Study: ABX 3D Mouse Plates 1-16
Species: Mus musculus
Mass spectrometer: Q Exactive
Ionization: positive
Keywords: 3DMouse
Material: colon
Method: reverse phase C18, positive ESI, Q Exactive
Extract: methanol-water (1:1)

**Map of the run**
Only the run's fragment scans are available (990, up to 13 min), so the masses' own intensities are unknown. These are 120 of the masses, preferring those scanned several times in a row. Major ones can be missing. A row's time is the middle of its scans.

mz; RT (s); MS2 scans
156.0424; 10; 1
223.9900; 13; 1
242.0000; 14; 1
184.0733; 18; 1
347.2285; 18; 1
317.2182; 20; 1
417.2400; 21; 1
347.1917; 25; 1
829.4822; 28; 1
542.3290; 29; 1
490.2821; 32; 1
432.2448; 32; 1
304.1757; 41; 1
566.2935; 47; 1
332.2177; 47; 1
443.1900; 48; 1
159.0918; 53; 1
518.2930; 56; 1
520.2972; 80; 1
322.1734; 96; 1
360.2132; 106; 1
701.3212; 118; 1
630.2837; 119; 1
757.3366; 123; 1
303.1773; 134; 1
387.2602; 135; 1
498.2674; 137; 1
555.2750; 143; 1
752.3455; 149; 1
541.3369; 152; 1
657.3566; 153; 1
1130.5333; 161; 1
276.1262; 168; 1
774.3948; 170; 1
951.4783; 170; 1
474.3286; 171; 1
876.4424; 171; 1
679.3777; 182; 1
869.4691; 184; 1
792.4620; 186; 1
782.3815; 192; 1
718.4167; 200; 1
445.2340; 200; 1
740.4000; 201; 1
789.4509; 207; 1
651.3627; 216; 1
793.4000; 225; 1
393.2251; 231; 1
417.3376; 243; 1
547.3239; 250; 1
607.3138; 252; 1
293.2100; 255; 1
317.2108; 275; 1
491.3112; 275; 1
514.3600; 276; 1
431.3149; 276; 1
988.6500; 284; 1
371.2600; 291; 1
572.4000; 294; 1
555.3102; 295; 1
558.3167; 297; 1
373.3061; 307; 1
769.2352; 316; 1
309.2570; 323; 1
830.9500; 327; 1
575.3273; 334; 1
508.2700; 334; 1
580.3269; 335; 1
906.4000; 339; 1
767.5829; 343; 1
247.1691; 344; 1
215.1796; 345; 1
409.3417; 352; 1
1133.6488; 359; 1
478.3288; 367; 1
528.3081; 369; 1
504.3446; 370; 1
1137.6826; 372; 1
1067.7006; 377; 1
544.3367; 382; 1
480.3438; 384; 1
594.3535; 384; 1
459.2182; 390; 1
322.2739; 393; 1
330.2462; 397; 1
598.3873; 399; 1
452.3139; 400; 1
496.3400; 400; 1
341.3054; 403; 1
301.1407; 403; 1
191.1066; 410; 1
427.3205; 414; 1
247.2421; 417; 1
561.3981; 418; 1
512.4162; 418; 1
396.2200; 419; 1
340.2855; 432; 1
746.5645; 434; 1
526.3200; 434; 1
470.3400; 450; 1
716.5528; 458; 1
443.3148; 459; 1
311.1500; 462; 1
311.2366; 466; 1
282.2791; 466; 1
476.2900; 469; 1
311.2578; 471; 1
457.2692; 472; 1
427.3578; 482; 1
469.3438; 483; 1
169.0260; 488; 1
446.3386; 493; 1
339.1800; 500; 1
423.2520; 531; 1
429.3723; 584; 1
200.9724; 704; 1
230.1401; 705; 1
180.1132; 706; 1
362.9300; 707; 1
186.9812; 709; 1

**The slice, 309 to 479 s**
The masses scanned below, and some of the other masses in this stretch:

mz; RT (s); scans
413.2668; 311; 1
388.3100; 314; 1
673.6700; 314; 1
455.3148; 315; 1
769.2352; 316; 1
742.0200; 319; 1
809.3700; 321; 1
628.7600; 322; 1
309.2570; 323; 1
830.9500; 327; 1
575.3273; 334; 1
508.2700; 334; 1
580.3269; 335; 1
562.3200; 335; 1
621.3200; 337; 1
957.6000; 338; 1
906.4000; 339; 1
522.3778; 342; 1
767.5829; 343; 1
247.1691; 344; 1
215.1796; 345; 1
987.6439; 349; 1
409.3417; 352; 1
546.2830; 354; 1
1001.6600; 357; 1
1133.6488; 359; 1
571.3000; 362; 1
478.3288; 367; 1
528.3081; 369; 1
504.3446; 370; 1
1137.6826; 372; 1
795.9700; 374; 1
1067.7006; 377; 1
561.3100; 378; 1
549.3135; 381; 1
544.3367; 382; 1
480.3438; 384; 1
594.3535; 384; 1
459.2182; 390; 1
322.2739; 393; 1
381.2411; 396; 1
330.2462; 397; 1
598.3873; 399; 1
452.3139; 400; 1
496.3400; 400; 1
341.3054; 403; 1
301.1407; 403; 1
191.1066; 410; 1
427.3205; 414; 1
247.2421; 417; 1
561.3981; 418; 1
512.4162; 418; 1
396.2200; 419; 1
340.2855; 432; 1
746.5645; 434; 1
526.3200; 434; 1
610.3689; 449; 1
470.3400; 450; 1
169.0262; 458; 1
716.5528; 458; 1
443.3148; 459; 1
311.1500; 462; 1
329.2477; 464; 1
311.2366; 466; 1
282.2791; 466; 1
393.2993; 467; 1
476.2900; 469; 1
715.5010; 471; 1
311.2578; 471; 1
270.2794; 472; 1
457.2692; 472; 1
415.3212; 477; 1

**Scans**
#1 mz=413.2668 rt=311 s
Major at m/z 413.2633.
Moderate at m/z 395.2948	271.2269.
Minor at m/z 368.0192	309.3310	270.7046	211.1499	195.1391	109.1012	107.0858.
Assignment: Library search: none. No confident formula. Fragments with one fitting formula: 109.1012 C8H13+, 107.0858 C8H11+.

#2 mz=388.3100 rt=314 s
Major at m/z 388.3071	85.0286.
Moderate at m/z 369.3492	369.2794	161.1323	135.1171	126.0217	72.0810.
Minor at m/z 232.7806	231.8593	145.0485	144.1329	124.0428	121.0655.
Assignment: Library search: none. No confident formula. Fragments with one fitting formula: 161.1323 C12H17+, 135.1171 C10H15+, 121.0655 C8H9O+, 85.0286 C4H5O2+, 72.0810 C4H10N+.

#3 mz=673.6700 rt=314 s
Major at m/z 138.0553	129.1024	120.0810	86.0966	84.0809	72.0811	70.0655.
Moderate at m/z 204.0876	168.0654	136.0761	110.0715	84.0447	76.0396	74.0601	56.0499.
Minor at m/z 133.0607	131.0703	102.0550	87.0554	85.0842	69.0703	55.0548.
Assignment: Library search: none. No confident formula. Fragments with one fitting formula: 138.0553 C7H8NO2+, 136.0761 C8H10NO+, 129.1024 C6H13N2O+, 120.0810 C8H10N+, 110.0715 C5H8N3+, 102.0550 C4H8NO2+, 87.0554 C3H7N2O+, 86.0966 C5H12N+, 84.0809 C5H10N+, 84.0447 C4H6NO+, 76.0396 C2H6NO2+, 74.0601 C3H8NO+, 72.0811 C4H10N+, 70.0655 C4H8N+, 69.0703 C5H9+, 56.0499 C3H6N+, 55.0548 C4H7+. Possible markers: 136.0761 (tyrosine immonium), 120.0810 (phenylalanine immonium), 110.0715 (histidine immonium).

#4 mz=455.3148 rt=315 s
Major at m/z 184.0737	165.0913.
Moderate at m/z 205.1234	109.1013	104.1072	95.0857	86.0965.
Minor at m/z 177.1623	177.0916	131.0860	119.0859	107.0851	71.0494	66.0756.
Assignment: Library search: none. No confident formula. Fragments with one fitting formula: 131.0860 C10H11+, 119.0859 C9H11+, 109.1013 C8H13+, 107.0851 C8H11+, 104.1072 C5H14NO+, 95.0857 C7H11+, 86.0965 C5H12N+, 71.0494 C4H7O+.

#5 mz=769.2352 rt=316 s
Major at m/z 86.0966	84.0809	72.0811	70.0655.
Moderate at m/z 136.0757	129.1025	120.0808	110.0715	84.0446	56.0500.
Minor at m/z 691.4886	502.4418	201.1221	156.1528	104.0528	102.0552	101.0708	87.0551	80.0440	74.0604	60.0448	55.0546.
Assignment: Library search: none. No confident formula. Fragments with one fitting formula: 129.1025 C6H13N2O+, 120.0808 C8H10N+, 110.0715 C5H8N3+, 102.0552 C4H8NO2+, 86.0966 C5H12N+, 84.0809 C5H10N+, 84.0446 C4H6NO+, 74.0604 C3H8NO+, 72.0811 C4H10N+, 70.0655 C4H8N+, 56.0500 C3H6N+. Possible markers: 120.0808 (phenylalanine immonium), 110.0715 (histidine immonium), 86.0966 (leucine or isoleucine immonium).

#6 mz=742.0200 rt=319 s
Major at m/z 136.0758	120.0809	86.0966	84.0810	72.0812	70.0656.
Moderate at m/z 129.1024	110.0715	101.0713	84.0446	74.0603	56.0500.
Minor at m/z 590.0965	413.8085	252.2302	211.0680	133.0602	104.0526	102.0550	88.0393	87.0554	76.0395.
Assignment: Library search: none. No confident formula. Fragments with one fitting formula: 136.0758 C8H10NO+, 129.1024 C6H13N2O+, 120.0809 C8H10N+, 110.0715 C5H8N3+, 102.0550 C4H8NO2+, 101.0713 C4H9N2O+, 88.0393 C3H6NO2+, 87.0554 C3H7N2O+, 86.0966 C5H12N+, 84.0810 C5H10N+, 84.0446 C4H6NO+, 76.0395 C2H6NO2+, 74.0603 C3H8NO+, 72.0812 C4H10N+, 70.0656 C4H8N+, 56.0500 C3H6N+. Possible markers: 136.0758 (tyrosine immonium), 120.0809 (phenylalanine immonium), 110.0715 (histidine immonium).

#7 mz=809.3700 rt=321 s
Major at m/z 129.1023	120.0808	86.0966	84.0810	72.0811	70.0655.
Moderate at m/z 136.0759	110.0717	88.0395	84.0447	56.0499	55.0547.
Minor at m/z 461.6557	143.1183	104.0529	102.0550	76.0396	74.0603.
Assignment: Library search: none. No confident formula. Fragments with one fitting formula: 143.1183 C7H15N2O+, 136.0759 C8H10NO+, 129.1023 C6H13N2O+, 120.0808 C8H10N+, 88.0395 C3H6NO2+, 86.0966 C5H12N+, 84.0810 C5H10N+, 84.0447 C4H6NO+, 76.0396 C2H6NO2+, 74.0603 C3H8NO+, 72.0811 C4H10N+, 70.0655 C4H8N+, 56.0499 C3H6N+, 55.0547 C4H7+. Possible markers: 136.0759 (tyrosine immonium), 120.0808 (phenylalanine immonium), 86.0966 (leucine or isoleucine immonium).

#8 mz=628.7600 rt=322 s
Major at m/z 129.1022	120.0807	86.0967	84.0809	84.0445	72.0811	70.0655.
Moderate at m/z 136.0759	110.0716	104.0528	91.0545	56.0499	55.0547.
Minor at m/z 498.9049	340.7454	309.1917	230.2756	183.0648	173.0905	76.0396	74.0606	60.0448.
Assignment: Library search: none. No confident formula. Fragments with one fitting formula: 136.0759 C8H10NO+, 120.0807 C8H10N+, 91.0545 C7H7+, 86.0967 C5H12N+, 84.0809 C5H10N+, 84.0445 C4H6NO+, 76.0396 C2H6NO2+, 74.0606 C3H8NO+, 72.0811 C4H10N+, 70.0655 C4H8N+, 60.0448 C2H6NO+, 56.0499 C3H6N+, 55.0547 C4H7+. Possible markers: 136.0759 (tyrosine immonium), 120.0807 (phenylalanine immonium), 86.0967 (leucine or isoleucine immonium).

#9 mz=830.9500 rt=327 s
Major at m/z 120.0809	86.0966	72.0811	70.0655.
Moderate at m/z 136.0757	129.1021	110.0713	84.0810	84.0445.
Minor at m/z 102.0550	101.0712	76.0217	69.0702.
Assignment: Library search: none. No confident formula. Fragments with one fitting formula: 120.0809 C8H10N+, 110.0713 C5H8N3+, 102.0550 C4H8NO2+, 86.0966 C5H12N+, 84.0810 C5H10N+, 84.0445 C4H6NO+, 72.0811 C4H10N+, 70.0655 C4H8N+. Possible markers: 120.0809 (phenylalanine immonium), 86.0966 (leucine or isoleucine immonium), 84.0810 (lysine or pipecolate immonium).

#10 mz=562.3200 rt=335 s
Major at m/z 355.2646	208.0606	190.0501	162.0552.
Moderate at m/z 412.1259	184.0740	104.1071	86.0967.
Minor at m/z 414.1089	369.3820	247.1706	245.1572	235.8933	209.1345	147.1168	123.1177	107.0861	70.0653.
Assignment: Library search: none. Ranked ion formulas (unconfirmed): C31H48NO6S+, score 0.71. Assuming C31H48NO6S+: fragments: 355.2646 C24H35O2+, 247.1706 C16H23O2+, 245.1572 C13H25O2S+, 208.0606 C10H10NO4+, 190.0501 C10H8NO3+, 162.0552 C9H8NO2+, 147.1168 C11H15+, 123.1177 C9H15+, 107.0861 C8H11+, 104.1071 C5H14NO+, 86.0967 C5H12N+, 70.0653 C4H8N+.

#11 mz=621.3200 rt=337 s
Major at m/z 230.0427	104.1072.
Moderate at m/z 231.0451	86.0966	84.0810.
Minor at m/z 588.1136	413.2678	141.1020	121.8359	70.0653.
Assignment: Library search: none. No confident formula. Fragments with one fitting formula: 104.1072 C5H14NO+, 86.0966 C5H12N+, 84.0810 C5H10N+. Possible markers: 104.1072 (choline), 86.0966 (leucine or isoleucine immonium).

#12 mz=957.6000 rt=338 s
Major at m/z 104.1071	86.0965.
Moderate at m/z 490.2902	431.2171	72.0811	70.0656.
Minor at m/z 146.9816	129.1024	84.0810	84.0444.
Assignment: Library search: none. No confident formula. Fragments with one fitting formula: 129.1024 C6H13N2O+, 104.1071 C5H14NO+, 86.0965 C5H12N+, 84.0810 C5H10N+, 72.0811 C4H10N+, 70.0656 C4H8N+. Possible markers: 104.1071 (choline), 86.0965 (leucine or isoleucine immonium), 70.0656 (proline immonium).

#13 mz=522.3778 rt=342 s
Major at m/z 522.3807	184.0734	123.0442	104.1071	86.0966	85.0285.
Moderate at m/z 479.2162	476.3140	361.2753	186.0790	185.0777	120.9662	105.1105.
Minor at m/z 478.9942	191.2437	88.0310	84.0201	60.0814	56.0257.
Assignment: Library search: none. No confident formula. Fragments with one fitting formula: 123.0442 C7H7O2+, 104.1071 C5H14NO+, 86.0966 C5H12N+, 85.0285 C4H5O2+, 60.0814 C3H10N+. Possible markers: 104.1071 (choline), 85.0285 (the acylcarnitine marker).

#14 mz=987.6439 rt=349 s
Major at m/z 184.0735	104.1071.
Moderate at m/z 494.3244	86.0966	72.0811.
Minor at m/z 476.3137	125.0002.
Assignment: Ion formula probably C48H97N2O14P2+.
Fragment ions: 72.0811: C4H10N+ | 86.0966: C5H12N+ | 104.1071: C5H14NO+ | 125.0002: C2H6O4P+ | 184.0735: C5H15NO4P+ | 476.3137: C24H47NO6P+ | 494.3244: C24H49NO7P+

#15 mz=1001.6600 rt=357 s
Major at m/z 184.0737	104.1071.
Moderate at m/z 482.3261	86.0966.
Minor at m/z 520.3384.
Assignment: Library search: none. No confident formula. Fragments with one fitting formula: 104.1071 C5H14NO+, 86.0966 C5H12N+. Possible markers: 104.1071 (choline).

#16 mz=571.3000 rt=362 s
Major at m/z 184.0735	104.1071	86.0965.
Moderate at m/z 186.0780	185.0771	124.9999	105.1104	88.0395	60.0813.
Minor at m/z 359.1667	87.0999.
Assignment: Ion formula probably C24H48N2O11P+.
Fragment ions: 60.0813: C3H10N+ | 86.0965: C5H12N+ | 88.0395: C3H6NO2+ | 104.1071: C5H14NO+ | 124.9999: C2H6O4P+ | 184.0735: C5H15NO4P+

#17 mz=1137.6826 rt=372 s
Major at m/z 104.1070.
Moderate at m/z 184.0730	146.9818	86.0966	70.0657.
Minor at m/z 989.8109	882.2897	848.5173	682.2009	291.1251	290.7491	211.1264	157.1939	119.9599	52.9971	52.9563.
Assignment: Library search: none. No confident formula. Fragments with one fitting formula: 104.1070 C5H14NO+, 86.0966 C5H12N+, 70.0657 C4H8N+. Possible markers: 104.1070 (choline).

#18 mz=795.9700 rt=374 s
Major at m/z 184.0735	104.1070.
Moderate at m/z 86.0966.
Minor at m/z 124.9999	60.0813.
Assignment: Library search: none. No confident formula. Fragments with one fitting formula: 104.1070 C5H14NO+, 86.0966 C5H12N+. Possible markers: 104.1070 (choline).

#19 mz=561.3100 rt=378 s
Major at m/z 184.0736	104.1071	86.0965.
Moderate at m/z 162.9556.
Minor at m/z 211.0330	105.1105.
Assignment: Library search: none. No confident formula. Fragments with one fitting formula: 104.1071 C5H14NO+, 86.0965 C5H12N+. Possible markers: 104.1071 (choline).

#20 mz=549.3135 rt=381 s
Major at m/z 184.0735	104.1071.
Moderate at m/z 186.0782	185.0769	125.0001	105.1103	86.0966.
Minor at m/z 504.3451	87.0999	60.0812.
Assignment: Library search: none. No confident formula. Fragments with one fitting formula: 104.1071 C5H14NO+, 86.0966 C5H12N+, 60.0812 C3H10N+. Possible markers: 104.1071 (choline).

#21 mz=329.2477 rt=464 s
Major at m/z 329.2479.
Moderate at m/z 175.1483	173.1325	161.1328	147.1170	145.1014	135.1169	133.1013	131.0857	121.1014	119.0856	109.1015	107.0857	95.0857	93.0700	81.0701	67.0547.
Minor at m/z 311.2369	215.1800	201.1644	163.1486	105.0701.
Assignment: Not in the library, but it fragments like FA 22:5 offset by -2.0157 = -H2. Likely C22H32O2, observed as [M+H]+. Suggests two fewer hydrogens (one more ring or double bond). Treat the relationship as a lead only.
Fragment ions: 81.0701: C6H9+ | 93.0700: C7H9+ | 95.0857: C7H11+ | 105.0701: C8H9+ | 107.0857: C8H11+ | 109.1015: C8H13+ | 119.0856: C9H11+ | 121.1014: C9H13+ | 131.0857: C10H11+ loss of C12H22O2 | 133.1013: C10H13+ loss of C12H20O2 | 135.1169: C10H15+ loss of C12H18O2 | 145.1014: C11H13+ loss of C11H20O2 | 147.1170: C11H15+ loss of C11H18O2 | 161.1328: C12H17+ loss of C10H16O2 | 163.1486: C12H19+ loss of C10H14O2 | 173.1325: C13H17+ loss of C9H16O2 | 175.1483: C13H19+ loss of C9H14O2 | 201.1644: C15H21+ loss of C7H12O2 | 215.1800: C16H23+ loss of C6H10O2 | 311.2369: C22H31O+ loss of H2O | 329.2479: precursor

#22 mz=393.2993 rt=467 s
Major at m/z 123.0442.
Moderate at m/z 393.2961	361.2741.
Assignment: C24H41O4+; most likely C24H40O4 as [M+H]+. No structure assigned.
Fragment ions: 123.0442: C7H7O2+ | 361.2741: C23H37O3+ loss of CH4O | 393.2961: precursor
Possible structures for C24H40O4 [M+H]+ (probability): COC(=O)CCCCCCCCCCCCCCCCc1cc(O)cc(O)c1 (in silico) 0.13 | something else 0.87

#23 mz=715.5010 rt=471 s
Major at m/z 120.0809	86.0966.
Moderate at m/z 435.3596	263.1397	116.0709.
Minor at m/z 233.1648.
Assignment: C40H67N4O7+; most likely C40H66N4O7 as [M+H]+. No structure assigned. Class: Polypeptides.
Fragment ions: 86.0966: C5H12N+ | 116.0709: C5H10NO2+ | 120.0809: C8H10N+ | 233.1648: C14H21N2O+ | 263.1397: C14H19N2O3+ | 435.3596: C26H47N2O3+

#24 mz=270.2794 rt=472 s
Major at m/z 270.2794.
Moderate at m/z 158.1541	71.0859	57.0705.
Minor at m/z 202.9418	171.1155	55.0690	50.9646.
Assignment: C17H36NO+; most likely C17H35NO as [M+H]+. No structure assigned.
Fragment ions: 57.0705: C4H9+ | 71.0859: C5H11+ loss of C12H25NO | 158.1541: C9H20NO+ loss of C8H16 | 270.2794: precursor
Possible structures for C17H35NO [M+H]+ (probability): N,N-bis(2-ethylhexyl)formamide, CCCCC(CC)CN(C=O)CC(CC)CCCC 0.28 | N,N-dioctylformamide, CCCCCCCCN(C=O)CCCCCCCC 0.06 | N-octylnonanamide, CCCCCCCCNC(=O)CCCCCCCC 0.04 | something else 0.62

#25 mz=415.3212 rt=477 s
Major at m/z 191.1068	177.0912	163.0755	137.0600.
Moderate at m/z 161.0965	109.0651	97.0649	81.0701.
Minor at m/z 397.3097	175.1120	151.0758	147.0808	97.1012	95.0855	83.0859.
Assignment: The ion is C27H43O3+. Class: Prenol lipids.
Fragment ions: 81.0701: C6H9+ | 83.0859: C6H11+ | 95.0855: C7H11+ | 97.0649: C6H9O+ | 97.1012: C7H13+ | 109.0651: C7H9O+ | 137.0600: C8H9O2+ | 147.0808: C10H11O+ | 151.0758: C9H11O2+ | 161.0965: C11H13O+ | 163.0755: C10H11O2+ | 175.1120: C12H15O+ | 177.0912: C11H13O2+ | 191.1068: C12H15O2+ | 397.3097: C27H41O2+ loss of H2O

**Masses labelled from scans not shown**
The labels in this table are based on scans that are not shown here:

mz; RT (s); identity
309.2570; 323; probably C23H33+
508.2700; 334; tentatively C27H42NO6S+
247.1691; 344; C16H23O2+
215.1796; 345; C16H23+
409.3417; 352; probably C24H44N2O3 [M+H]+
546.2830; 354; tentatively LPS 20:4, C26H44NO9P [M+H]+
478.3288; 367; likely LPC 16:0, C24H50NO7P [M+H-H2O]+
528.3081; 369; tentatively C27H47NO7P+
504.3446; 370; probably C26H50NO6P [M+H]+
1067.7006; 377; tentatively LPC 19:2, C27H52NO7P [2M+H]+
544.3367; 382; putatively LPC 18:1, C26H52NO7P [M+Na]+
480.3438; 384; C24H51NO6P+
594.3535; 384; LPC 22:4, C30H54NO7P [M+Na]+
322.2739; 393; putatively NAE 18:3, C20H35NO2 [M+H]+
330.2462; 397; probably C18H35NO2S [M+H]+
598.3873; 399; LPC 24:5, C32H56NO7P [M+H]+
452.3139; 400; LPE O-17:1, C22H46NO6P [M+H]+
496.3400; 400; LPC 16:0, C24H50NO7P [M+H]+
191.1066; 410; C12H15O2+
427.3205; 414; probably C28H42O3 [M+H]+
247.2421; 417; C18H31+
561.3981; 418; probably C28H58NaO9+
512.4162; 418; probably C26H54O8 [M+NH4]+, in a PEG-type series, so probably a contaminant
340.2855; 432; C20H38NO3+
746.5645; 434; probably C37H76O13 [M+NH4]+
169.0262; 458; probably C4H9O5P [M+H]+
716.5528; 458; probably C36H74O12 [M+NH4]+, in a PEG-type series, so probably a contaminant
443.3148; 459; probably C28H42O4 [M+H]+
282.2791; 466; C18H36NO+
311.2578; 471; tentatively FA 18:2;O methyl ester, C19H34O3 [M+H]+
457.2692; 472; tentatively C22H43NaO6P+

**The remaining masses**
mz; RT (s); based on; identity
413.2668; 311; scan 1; unknown
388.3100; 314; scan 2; unknown
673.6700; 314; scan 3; unknown
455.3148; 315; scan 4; unknown
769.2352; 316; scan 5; unknown
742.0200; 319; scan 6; unknown
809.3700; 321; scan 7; unknown
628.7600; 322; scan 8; unknown
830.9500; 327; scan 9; unknown
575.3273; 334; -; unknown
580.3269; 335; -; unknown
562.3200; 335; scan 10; unknown
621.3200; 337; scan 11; unknown
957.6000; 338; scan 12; unknown
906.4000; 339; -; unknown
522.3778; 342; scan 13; unknown
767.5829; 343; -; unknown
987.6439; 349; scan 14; tentatively C48H97N2O14P2+
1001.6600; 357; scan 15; unknown
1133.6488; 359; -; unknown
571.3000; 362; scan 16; tentatively C24H48N2O11P+
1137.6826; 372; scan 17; unknown
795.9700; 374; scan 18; unknown
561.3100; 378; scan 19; unknown
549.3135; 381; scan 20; unknown
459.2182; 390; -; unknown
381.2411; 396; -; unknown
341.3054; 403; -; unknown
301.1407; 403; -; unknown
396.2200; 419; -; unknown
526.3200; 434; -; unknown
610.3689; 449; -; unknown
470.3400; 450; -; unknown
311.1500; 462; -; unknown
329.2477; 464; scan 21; probably C22H32O2 [M+H]+
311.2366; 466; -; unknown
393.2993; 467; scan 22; probably C24H40O4 [M+H]+
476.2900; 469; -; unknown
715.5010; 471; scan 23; probably C40H66N4O7 [M+H]+
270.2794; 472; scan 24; probably C17H35NO [M+H]+
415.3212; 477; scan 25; C27H43O3+